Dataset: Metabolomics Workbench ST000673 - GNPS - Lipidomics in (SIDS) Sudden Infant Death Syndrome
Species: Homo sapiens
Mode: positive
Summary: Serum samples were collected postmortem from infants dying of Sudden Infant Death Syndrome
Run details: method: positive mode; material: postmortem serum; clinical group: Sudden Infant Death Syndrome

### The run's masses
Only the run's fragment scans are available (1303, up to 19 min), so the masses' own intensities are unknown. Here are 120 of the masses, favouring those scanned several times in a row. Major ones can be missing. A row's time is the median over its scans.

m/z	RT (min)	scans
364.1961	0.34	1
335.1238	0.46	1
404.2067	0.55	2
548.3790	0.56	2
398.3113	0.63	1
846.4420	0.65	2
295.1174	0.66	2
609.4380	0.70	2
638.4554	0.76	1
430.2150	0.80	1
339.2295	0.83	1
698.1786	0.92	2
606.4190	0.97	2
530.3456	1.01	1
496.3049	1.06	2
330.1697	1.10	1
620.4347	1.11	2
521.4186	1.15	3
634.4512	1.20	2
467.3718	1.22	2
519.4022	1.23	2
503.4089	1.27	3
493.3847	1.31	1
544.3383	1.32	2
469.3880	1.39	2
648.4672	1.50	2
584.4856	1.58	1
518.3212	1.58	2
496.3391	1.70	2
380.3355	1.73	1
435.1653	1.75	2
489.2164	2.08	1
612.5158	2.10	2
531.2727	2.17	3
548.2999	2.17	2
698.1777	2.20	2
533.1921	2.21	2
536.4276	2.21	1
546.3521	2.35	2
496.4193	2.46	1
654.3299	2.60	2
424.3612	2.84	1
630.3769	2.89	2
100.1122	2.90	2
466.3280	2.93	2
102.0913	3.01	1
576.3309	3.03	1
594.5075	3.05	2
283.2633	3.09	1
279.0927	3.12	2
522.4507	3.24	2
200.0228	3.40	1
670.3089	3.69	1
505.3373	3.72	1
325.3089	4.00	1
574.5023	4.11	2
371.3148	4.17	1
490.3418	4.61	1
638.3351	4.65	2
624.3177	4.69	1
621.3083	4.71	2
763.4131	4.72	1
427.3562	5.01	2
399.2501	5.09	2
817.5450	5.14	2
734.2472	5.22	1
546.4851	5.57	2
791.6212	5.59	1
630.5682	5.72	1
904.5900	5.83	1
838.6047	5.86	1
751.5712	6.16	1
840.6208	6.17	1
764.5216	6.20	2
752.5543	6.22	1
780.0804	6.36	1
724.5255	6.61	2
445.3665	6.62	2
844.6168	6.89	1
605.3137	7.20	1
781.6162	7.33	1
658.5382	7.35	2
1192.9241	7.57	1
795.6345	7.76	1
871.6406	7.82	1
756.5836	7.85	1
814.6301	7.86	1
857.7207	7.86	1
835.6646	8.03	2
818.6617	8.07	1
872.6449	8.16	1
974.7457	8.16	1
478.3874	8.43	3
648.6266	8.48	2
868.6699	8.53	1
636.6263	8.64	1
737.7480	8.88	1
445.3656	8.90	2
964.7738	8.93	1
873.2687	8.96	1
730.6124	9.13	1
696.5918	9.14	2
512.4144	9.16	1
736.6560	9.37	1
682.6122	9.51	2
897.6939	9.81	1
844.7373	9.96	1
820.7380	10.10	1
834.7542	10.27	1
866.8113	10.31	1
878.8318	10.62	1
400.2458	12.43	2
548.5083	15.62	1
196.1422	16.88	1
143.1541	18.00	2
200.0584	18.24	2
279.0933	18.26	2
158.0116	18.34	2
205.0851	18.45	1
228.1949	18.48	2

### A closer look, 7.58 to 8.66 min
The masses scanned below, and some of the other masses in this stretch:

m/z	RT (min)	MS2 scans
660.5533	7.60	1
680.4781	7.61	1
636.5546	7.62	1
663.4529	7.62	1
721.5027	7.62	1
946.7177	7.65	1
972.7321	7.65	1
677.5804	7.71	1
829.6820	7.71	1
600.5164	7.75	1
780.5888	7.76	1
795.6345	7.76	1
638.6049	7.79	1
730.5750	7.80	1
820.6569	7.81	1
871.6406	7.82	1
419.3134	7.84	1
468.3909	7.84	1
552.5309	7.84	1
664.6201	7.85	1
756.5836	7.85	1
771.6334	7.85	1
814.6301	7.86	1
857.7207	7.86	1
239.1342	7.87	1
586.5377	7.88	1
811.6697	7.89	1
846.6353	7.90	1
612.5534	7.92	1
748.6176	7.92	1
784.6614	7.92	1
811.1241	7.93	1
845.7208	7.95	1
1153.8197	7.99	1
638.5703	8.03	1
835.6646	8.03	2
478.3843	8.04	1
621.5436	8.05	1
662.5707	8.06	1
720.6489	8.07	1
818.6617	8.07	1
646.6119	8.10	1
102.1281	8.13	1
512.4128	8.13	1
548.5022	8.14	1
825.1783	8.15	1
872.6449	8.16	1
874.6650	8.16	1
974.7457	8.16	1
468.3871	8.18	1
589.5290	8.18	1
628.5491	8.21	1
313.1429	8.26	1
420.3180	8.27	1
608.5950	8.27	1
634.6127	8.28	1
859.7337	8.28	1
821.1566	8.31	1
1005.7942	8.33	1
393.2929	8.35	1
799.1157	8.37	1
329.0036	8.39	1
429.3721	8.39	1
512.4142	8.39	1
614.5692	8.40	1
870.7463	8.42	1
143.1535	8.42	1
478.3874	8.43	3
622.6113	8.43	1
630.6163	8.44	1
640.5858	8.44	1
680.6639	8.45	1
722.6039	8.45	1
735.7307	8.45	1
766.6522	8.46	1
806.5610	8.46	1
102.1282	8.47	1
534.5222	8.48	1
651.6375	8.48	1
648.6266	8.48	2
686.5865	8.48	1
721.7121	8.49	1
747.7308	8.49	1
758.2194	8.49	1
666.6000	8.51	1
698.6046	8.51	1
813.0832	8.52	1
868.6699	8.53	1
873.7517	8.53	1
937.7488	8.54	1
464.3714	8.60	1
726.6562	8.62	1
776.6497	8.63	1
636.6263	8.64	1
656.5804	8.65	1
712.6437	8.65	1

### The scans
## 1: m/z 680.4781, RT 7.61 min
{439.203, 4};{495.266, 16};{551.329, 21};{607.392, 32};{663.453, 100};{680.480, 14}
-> Likely Tris(2,4-di-tert-butylphenyl)phosphate, CC(C)(C)c1ccc(OP(=O)(Oc2ccc(C(C)(C)C)cc2C(C)(C)C)Oc2ccc(C(C)(C)C)cc2C(C)(C)C)c(C(C)(C)C)c1 or a close isomer (C42H63O4P, [M+NH4]+). Likely class: Organic phosphoric acids and derivatives.
Fragment ions:
- 495.266 = C30H40O4P+
- 551.329 = C34H48O4P+
- 607.392 = C38H56O4P+ loss of C4H11N
- 663.453 = C42H64O4P+ loss of NH3
- 680.480 = C42H67NO4P+ (precursor)
Chance of each structure for C42H63O4P [M+NH4]+:
- Tris(2,4-di-tert-butylphenyl)phosphate, CC(C)(C)c1ccc(OP(=O)(Oc2ccc(C(C)(C)C)cc2C(C)(C)C)Oc2ccc(C(C)(C)C)cc2C(C)(C)C)c(C(C)(C)C)c1 0.46
- tris(3,5-ditert-butylphenyl) phosphate, CC(C)(C)c1cc(OP(=O)(Oc2cc(C(C)(C)C)cc(C(C)(C)C)c2)Oc2cc(C(C)(C)C)cc(C(C)(C)C)c2)cc(C(C)(C)C)c1 0.04
- other 0.50

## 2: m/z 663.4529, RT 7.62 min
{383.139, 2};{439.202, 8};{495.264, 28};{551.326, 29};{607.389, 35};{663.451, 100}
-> Comes out with scan 1, and the two masses fit one molecule, C42H63O4P, as [M+NH4]+ there and [M+H]+ here. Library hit: Tris(2,4-di-tert-butylphenyl)phosphate; C42H63O4P; [M+H]+; c1cc(C(C)(C)C)cc(C(C)(C)C)c1OP(=O)(Oc1ccc(C(C)(C)C)cc1C(C)(C)C)Oc1ccc(C(C)(C)C)cc1C(C)(C)C.
Fragment ions:
- 383.139 = C22H24O4P+
- 439.202 = C26H32O4P+
- 495.264 = C30H40O4P+
- 607.389 = C38H56O4P+ loss of C4H8
- 663.451 = C42H64O4P+ (precursor)

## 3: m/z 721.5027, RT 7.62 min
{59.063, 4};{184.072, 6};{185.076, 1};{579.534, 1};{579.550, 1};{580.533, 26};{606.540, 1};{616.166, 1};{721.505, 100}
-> Tentative composition C44H70N2O4P+. This ion alone may not settle the call.

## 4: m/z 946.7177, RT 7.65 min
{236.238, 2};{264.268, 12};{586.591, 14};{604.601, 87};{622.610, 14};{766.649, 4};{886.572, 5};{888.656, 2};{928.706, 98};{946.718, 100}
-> Ion C52H100NO13+, likely [M+H]+ of C52H99NO13; structure open. Likely class: Sphingolipids.
Fragment ions:
- 264.268 = C18H34N+
- 586.591 = C40H76NO+
- 604.601 = C40H78NO2+
- 928.706 = C52H98NO12+ loss of H2O
- 946.718 = C52H100NO13+ (precursor)

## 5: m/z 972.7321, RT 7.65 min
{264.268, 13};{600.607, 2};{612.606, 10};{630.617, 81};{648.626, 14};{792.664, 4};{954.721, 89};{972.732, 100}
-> A weak lead: Hex2Cer 42:2;O2, C54H101NO13, [M+H]+.
Fragment ions:
- 264.268 = C18H34N+
- 612.606 = C42H78NO+
- 630.617 = C42H80NO2+
- 954.721 = C54H100NO12+ loss of H2O
- 972.732 = C54H102NO13+ (precursor)

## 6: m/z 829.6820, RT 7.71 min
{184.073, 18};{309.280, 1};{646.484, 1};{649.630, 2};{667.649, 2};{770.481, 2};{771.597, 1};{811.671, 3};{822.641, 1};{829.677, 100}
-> A weak lead: SM 42:2;O3, C47H93N2O7P, [M+H]+.
Fragment ions:
- 184.073 = C5H15NO4P+
- 309.280 = C20H37O2+
- 646.484 = C35H69NO7P+
- 649.630 = C46H81O+
- 811.671 = C47H92N2O6P+ loss of H2O
- 829.677 = C47H94N2O7P+ (precursor)

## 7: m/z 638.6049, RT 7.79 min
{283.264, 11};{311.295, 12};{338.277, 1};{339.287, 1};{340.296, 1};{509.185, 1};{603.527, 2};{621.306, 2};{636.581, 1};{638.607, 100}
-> Tentative composition C40H80NO4+.
Fragment ions:
- 283.264 = C18H35O2+
- 311.295 = C20H39O2+
- 638.607 = C40H80NO4+ (precursor)

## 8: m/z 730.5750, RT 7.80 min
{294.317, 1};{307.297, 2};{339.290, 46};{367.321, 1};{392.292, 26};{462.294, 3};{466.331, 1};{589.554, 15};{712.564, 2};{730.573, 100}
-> A weak lead: PE O-36:2, C41H80NO7P, [M+H]+.
Fragment ions:
- 339.290 = C21H39O3+
- 392.292 = C20H43NO4P+
- 589.554 = C39H73O3+
- 730.573 = C41H81NO7P+ (precursor)

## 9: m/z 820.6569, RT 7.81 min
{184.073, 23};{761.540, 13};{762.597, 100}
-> Tentative composition C49H91NO6P+. This ion alone may not settle the call.
Fragment ions:
- 184.073 = C5H15NO4P+
- 762.597 = C46H83O6P+•

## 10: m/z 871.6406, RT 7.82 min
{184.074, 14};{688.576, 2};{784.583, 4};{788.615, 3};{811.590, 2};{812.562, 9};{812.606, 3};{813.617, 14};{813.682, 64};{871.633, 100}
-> Tentative composition C50H90NNaO7P+. The selected precursor is its M+1 isotope peak.

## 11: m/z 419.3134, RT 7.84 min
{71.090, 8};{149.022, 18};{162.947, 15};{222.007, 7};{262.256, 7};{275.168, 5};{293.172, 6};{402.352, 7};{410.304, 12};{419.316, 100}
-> The ion is C26H43O4+. This scan alone may not settle the call.

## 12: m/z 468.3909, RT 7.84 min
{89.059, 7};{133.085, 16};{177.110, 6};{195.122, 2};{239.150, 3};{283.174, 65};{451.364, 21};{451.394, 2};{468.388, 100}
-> The ion is C24H54NO7+.

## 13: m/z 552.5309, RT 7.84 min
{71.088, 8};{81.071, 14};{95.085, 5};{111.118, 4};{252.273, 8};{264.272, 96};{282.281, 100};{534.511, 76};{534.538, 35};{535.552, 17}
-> Tentative composition C35H70NO3+. This scan alone may not settle the call.

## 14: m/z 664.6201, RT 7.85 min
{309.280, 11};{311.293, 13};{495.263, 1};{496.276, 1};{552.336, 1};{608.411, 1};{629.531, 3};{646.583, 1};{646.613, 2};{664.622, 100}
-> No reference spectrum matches. Formula candidates: C42H82NO4+ 0.88. If right, neutral C42H81NO4, [M+H]+. Under C42H82NO4+: peaks explained: 646.613 C42H80NO3+, 311.293 C20H39O2+, 309.280 C20H37O2+. Precursor loses H2O to 646.613.

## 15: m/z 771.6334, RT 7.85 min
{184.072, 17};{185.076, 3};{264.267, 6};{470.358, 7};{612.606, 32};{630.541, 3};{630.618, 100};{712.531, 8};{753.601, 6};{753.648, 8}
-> The ion is C44H88N2O6P+. Likely class: Organic phosphoric acids and derivatives.
Fragment ions:
- 630.618 = C42H80NO2+

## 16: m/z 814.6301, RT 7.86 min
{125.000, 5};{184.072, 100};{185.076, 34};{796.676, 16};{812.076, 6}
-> Fragments are those of a phosphatidylcholine. Mass fits PC 38:2, C46H88NO8P, as [M+H]+.
Fragment ions:
- 125.000 = C2H6O4P+

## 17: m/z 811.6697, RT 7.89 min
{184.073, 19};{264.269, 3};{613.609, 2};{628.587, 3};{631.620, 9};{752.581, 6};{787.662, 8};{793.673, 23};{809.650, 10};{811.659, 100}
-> Level 3: SM 42:3;O2 | C47H91N2O6P | [M+H]+. Only the total of carbons and double bonds is known.
Fragment ions:
- 184.073 = C5H15NO4P+
- 264.269 = C18H34N+
- 631.620 = C46H79+

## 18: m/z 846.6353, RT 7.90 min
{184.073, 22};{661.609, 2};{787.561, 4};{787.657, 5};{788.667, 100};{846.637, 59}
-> Tentative composition C48H90NNaO7P+. This ion alone may not settle the call. Much of the strong signal is not assigned to this ion.

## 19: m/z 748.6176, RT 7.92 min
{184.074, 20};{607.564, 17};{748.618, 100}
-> Ion C42H87NO7P+, likely [M+H]+ of C42H86NO7P; structure open.
Fragment ions:
- 184.074 = C5H15NO4P+
- 607.564 = C39H75O4+
- 748.618 = C42H87NO7P+ (precursor)

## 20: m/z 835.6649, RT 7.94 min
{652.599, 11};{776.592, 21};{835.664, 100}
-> Ion C47H93N2NaO6P+, likely [M+Na]+ of C47H93N2O6P; structure open.
Fragment ions:
- 776.592 = C44H84NNaO6P+ loss of C3H9N
- 835.664 = C47H93N2NaO6P+ (precursor)

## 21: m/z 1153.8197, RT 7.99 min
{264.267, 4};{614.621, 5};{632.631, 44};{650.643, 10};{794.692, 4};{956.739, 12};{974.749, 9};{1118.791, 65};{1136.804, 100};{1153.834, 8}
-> Ion C60H117N2O18+, likely [M+NH4]+ of C60H113NO18; structure open.
Fragment ions:
- 264.267 = C18H34N+
- 650.643 = C42H84NO3+
- 956.739 = C54H102NO12+
- 974.749 = C54H104NO13+
- 1118.791 = C60H112NO17+ loss of H2O + NH3
- 1136.804 = C60H114NO18+ loss of NH3
- 1153.834 = C60H117N2O18+ (precursor)
Chance of each structure for C60H113NO18 [M+NH4]+:
- CCCCCCCCCCCCCC=CC(O)C(COC1OC(CO)C(O)C(OC2OC(CO)C(O)C(O)C2O)C1OC1OC(CO)C(O)C(O)C1O)NC(=O)CCCCCCCCCCCCCCCCCCCCCCC 0.18
- iGb3Cer d18:0/24:1, CCCCCCCCC=CCCCCCCCCCCCCCC(=O)NC(COC1OC(CO)C(OC2OC(CO)C(O)C(OC3OC(CO)C(O)C(O)C3O)C2O)C(O)C1O)C(O)CCCCCCCCCCCCCCC 0.13
- CCCCCCCCCCCCCC=CC(O)C(COC1OC(CO)C(OC2OC(CO)C(OC3OC(CO)C(O)C(O)C3O)C(O)C2O)C(O)C1O)NC(=O)CCCCCCCCCCCCCCCCCCCCCCC 0.11
- CCCCCCCCCCCCCCCCCCCCCCCCCCCCCCCCCC=CC(O)C(COC1OC(CO)C(OC2OC(CO)C(OC3OC(CO)C(O)C(O)C3O)C(O)C2O)C(O)C1O)NC(=O)CCC 0.07
- CCCCCCCCCCCCCC=CC(O)C(COC1OC(COC2OC(CO)C(OC3OC(CO)C(O)C(O)C3O)C(O)C2O)C(O)C(O)C1O)NC(=O)CCCCCCCCCCCCCCCCCCCCCCC 0.05
- other 0.46

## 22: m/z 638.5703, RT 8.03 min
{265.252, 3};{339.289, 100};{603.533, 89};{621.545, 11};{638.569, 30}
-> Fragments are those of a diacylglycerol. Mass fits DG 18:1_18:1, C39H72O5, as [M+NH4]+.
Fragment ions:
- 339.289 = C21H39O3+
- 603.533 = C39H71O4+ loss of H2O + NH3
- 621.545 = C39H73O5+ loss of NH3
- 638.569 = C39H76NO5+ (precursor)

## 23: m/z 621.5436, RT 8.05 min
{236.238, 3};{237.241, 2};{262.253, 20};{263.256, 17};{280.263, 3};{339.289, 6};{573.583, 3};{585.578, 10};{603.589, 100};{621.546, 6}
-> Elutes with scan 22, and the two masses fit one molecule, C39H72O5, as [M+NH4]+ there and [M+H]+ here. That would make the ion C39H73O5+.

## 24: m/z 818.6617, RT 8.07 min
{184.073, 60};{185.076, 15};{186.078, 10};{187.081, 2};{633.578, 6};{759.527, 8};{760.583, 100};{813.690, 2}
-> Fragments are those of a phosphatidylcholine. Mass fits PC 38:0, C46H92NO8P, as [M+H]+.
Fragment ions:
- 184.073 = C5H15NO4P+
- 760.583 = C42H83NO8P+ loss of C4H10

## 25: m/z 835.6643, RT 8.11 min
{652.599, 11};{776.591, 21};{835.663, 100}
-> Ion C47H93N2NaO6P+, likely [M+Na]+ of C47H93N2O6P; structure open.
Fragment ions:
- 652.599 = C42H79NNaO2+
- 776.591 = C44H84NNaO6P+ loss of C3H9N
- 835.663 = C47H93N2NaO6P+ (precursor)

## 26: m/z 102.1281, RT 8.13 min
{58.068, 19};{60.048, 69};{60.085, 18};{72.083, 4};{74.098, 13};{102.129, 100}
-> Tentative composition C6H16N+.

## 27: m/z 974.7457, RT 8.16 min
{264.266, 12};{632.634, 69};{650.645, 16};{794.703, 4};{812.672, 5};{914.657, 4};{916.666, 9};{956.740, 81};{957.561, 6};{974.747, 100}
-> Ion C54H104NO13+, likely [M+H]+ of C54H103NO13; structure open. Likely class: Sphingolipids.
Fragment ions:
- 632.634 = C42H82NO2+
- 650.645 = C42H84NO3+
- 794.703 = C52H92NO4+
- 956.740 = C54H102NO12+ loss of H2O
- 974.747 = C54H104NO13+ (precursor)

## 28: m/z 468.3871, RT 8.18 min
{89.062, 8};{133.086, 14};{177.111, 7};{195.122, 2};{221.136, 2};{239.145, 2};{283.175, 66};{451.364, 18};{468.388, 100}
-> [M+NH4]+ of C24H50O7; a weak lead is Hexaethylene glycol monododecyl ether, CCCCCCCCCCCCOCCOCCOCCOCCOCCOCCO or something close to it.
Fragment ions:
- 283.175 = C12H27O7+
- 451.364 = C24H51O7+ loss of NH3
- 468.388 = C24H54NO7+ (precursor)
Chance of each structure for C24H50O7 [M+NH4]+:
- Hexaethylene glycol monododecyl ether, CCCCCCCCCCCCOCCOCCOCCOCCOCCOCCO 0.29
- CCCCCCCCCCC(C)OCCOCCOCCOCCOCCOCCO (in silico) 0.04
- CCCCCCCC(CCCC)OCCOCCOCCOCCOCCOCCO 0.03
- other 0.64

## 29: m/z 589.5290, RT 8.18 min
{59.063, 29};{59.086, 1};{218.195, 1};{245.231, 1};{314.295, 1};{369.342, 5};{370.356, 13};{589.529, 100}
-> The ion is C37H69N2O3+. This ion alone may not settle the call.

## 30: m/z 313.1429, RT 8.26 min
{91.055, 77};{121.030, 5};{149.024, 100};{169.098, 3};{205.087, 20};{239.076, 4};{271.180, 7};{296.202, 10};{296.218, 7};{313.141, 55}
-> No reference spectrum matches. Formula candidates: C19H21O4+ 0.93. Under C19H21O4+: fragment formulas: 205.087 C12H13O3+, 149.024 C8H5O3+, 91.055 C7H7+.

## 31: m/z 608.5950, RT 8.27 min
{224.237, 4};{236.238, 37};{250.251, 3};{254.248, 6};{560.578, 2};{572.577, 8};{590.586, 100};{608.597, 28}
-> A weak lead: Cer 39:1;O2, C39H77NO3, [M+H]+.
Fragment ions:
- 236.238 = C16H30N+
- 254.248 = C16H32NO+
- 572.577 = C39H74NO+ loss of 2 H2O
- 590.586 = C39H76NO2+ loss of H2O
- 608.597 = C39H78NO3+ (precursor)

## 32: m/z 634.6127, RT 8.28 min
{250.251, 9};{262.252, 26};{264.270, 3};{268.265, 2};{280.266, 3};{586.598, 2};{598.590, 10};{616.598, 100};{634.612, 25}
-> The ion is C41H80NO3+. This scan alone may not settle the call.

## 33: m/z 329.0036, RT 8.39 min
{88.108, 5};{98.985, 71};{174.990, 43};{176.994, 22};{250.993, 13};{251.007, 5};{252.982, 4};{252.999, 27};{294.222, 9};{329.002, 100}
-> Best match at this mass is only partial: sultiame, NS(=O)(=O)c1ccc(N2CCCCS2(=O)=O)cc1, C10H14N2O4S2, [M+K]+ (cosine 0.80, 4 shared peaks). Formula candidates: C6H11N4O8P2+ 0.19.

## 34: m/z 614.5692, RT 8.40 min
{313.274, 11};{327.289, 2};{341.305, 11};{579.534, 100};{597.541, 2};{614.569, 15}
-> Tentative composition C37H76NO5+.
Fragment ions:
- 313.274 = C19H37O3+
- 341.305 = C21H41O3+
- 579.534 = C37H71O4+ loss of H2O + NH3
- 614.569 = C37H76NO5+ (precursor)

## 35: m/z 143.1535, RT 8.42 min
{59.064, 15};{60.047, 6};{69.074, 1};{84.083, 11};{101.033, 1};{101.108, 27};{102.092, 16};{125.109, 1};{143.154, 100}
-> Tentative composition C8H19N2+. This spectrum alone may not be enough to confirm it.

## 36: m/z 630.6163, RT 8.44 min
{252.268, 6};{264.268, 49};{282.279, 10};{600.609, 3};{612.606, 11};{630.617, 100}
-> The ion is C42H80NO2+. Likely class: Sphingolipids.
Fragment ions:
- 252.268 = C17H34N+
- 264.268 = C18H34N+
- 282.279 = C18H36NO+
- 600.609 = C41H78NO+ loss of CH2O
- 612.606 = C42H78NO+ loss of H2O
- 630.617 = C42H80NO2+ (precursor)

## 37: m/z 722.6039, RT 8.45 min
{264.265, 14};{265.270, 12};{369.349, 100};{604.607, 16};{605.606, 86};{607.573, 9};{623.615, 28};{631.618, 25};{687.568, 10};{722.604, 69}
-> Tentative composition C47H80NO4+. This scan alone may not settle the call.

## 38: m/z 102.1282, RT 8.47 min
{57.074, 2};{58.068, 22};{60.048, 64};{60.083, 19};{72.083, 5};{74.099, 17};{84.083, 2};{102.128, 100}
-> Tentative composition C6H16N+. Much of the strong signal is not assigned to this ion.

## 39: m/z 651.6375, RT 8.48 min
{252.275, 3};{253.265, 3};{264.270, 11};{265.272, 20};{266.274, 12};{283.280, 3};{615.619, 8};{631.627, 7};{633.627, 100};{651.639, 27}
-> Tentative composition C41H83N2O3+. This ion alone may not settle the call.
Fragment ions:
- 615.619 = C41H79N2O+ loss of 2 H2O
- 633.627 = C41H81N2O2+ loss of H2O
- 651.639 = C41H83N2O3+ (precursor)

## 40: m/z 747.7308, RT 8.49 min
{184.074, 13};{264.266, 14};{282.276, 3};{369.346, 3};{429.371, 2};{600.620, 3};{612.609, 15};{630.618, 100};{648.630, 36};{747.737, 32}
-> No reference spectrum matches. Formula candidates: C48H95N2O3+ 0.15.

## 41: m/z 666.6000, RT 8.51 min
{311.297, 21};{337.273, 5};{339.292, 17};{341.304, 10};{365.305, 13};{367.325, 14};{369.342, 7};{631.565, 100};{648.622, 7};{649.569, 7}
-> Ion C41H80NO5+, likely [M+NH4]+ of C41H76O5; structure open.
Fragment ions:
- 337.273 = C21H37O3+
- 339.292 = C24H37N+•
- 341.304 = C21H41O3+
- 365.305 = C23H41O3+
- 631.565 = C41H75O4+ loss of H2O + NH3

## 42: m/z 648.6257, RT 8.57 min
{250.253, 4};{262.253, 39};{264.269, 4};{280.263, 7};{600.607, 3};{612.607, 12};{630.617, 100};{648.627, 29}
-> Ion C42H82NO3+, likely [M+H]+ of C42H81NO3; structure open.
Fragment ions:
- 262.253 = C18H32N+
- 280.263 = C18H34NO+
- 612.607 = C42H78NO+ loss of 2 H2O
- 630.617 = C42H80NO2+ loss of H2O
- 648.627 = C42H82NO3+ (precursor)

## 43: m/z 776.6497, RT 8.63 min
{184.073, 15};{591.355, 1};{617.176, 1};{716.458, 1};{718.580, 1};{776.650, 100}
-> ether phosphatidylcholine; PC O-36:0; C44H90NO7P; [M+H]+.
Fragment ions:
- 184.073 = C5H15NO4P+
- 776.650 = C44H91NO7P+ (precursor)

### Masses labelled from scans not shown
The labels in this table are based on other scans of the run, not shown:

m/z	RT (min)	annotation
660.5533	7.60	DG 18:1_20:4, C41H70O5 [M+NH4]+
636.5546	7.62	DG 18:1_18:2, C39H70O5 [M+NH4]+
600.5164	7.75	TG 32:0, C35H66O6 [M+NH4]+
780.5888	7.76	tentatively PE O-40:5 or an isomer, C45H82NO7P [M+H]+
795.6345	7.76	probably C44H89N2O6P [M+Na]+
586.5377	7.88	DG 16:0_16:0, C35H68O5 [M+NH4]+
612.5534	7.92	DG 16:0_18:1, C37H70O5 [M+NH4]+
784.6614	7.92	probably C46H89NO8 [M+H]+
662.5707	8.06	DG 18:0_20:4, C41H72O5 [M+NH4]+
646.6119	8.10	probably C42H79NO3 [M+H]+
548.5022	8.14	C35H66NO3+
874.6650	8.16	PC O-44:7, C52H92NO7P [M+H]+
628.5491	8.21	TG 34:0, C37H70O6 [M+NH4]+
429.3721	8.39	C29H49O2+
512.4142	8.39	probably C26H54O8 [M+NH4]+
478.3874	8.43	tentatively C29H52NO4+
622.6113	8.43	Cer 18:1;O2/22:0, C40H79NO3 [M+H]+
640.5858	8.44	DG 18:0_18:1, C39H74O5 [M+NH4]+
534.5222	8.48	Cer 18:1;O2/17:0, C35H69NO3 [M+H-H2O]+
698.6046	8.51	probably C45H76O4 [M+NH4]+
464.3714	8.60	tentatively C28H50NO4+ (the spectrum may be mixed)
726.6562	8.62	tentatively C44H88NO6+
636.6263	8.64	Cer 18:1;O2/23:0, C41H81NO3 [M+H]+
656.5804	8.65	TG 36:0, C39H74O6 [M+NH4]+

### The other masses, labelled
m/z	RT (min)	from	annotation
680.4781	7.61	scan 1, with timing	probably [M+NH4]+ of the molecule that gives 663.4529 (putatively Tris(2,4-di-tert-butylphenyl)phosphate), usually a lab contaminant
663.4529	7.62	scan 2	putatively Tris(2,4-di-tert-butylphenyl)phosphate, C42H63O4P [M+H]+, usually a lab contaminant
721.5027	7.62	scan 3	tentatively C44H70N2O4P+
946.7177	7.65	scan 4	probably C52H99NO13 [M+H]+
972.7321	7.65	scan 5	tentatively Hex2Cer 42:2;O2, C54H101NO13 [M+H]+
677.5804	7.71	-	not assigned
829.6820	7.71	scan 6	tentatively SM 42:2;O3, C47H93N2O7P [M+H]+
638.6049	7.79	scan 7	tentatively C40H80NO4+
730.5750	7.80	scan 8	tentatively PE O-36:2, C41H80NO7P [M+H]+
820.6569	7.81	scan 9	tentatively C49H91NO6P+
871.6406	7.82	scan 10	perhaps an isotope peak of C50H90NNaO7P+
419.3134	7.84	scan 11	probably C26H43O4+
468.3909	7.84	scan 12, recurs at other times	probably C24H54NO7+ (perhaps background, or a peak's tail)
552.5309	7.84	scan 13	tentatively C35H70NO3+
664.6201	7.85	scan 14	not assigned
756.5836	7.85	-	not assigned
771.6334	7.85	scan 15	C44H88N2O6P+
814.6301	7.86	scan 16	PC 38:2, C46H88NO8P [M+H]+
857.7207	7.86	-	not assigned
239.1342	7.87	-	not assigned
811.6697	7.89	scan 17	SM 42:3;O2, C47H91N2O6P [M+H]+
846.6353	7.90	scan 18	tentatively C48H90NNaO7P+ (the spectrum may be mixed)
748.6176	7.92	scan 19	probably C42H86NO7P [M+H]+
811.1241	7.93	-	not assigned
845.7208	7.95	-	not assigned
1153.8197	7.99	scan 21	probably C60H113NO18 [M+NH4]+
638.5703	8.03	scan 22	DG 18:1_18:1, C39H72O5 [M+NH4]+
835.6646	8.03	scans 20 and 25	probably C47H93N2O6P [M+Na]+
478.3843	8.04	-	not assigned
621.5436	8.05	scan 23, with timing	probably [M+H]+ of the molecule that gives 638.5703 (DG 18:1_18:1)
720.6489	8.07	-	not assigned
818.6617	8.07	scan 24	PC 38:0, C46H92NO8P [M+H]+
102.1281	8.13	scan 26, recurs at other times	tentatively C6H16N+ (perhaps background, or a peak's tail)
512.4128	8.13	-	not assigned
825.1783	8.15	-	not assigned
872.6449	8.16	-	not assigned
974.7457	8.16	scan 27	probably C54H103NO13 [M+H]+
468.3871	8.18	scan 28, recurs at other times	tentatively Hexaethylene glycol monododecyl ether or an isomer, C24H50O7 [M+NH4]+, usually a lab contaminant (perhaps background, or a peak's tail)
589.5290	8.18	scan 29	probably C37H69N2O3+
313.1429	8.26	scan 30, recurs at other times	not assigned (perhaps background, or a peak's tail)
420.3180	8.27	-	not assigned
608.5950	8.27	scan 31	tentatively Cer 39:1;O2, C39H77NO3 [M+H]+
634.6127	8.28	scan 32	probably C41H80NO3+
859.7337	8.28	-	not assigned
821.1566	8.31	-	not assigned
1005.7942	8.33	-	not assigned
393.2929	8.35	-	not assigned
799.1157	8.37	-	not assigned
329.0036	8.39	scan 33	not assigned
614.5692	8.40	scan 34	tentatively C37H76NO5+
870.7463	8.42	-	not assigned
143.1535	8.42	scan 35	tentatively C8H19N2+
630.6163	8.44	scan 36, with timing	probably [M+H-H2O]+ of the molecule that gives 648.6266 (C42H81NO3)
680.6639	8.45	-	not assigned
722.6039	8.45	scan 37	tentatively C47H80NO4+
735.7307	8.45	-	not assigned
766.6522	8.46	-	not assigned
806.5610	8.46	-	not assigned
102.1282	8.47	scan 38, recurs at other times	tentatively C6H16N+ (the spectrum may be mixed) (perhaps background, or a peak's tail)
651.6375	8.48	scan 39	tentatively C41H83N2O3+
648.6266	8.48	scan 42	probably C42H81NO3 [M+H]+
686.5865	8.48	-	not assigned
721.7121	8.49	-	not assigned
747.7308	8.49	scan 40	not assigned
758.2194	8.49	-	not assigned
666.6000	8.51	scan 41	probably C41H76O5 [M+NH4]+
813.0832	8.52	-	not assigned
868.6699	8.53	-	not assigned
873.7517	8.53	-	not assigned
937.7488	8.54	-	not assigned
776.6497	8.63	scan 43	PC O-36:0, C44H90NO7P [M+H]+
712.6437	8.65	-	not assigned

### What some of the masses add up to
- At 7.62 min, 2 masses probably come from one molecule, putatively Tris(2,4-di-tert-butylphenyl)phosphate (C42H63O4P), usually a lab contaminant: 663.4529 [M+H]+ and 680.4781 [M+NH4]+.
- At 8.03 min, 2 masses probably come from one molecule, DG 18:1_18:1 (C39H72O5): 638.5703 [M+NH4]+ and 621.5436 [M+H]+.
- At 8.48 min, 2 masses probably come from one molecule, C42H81NO3: 648.6266 [M+H]+ and 630.6163 [M+H-H2O]+.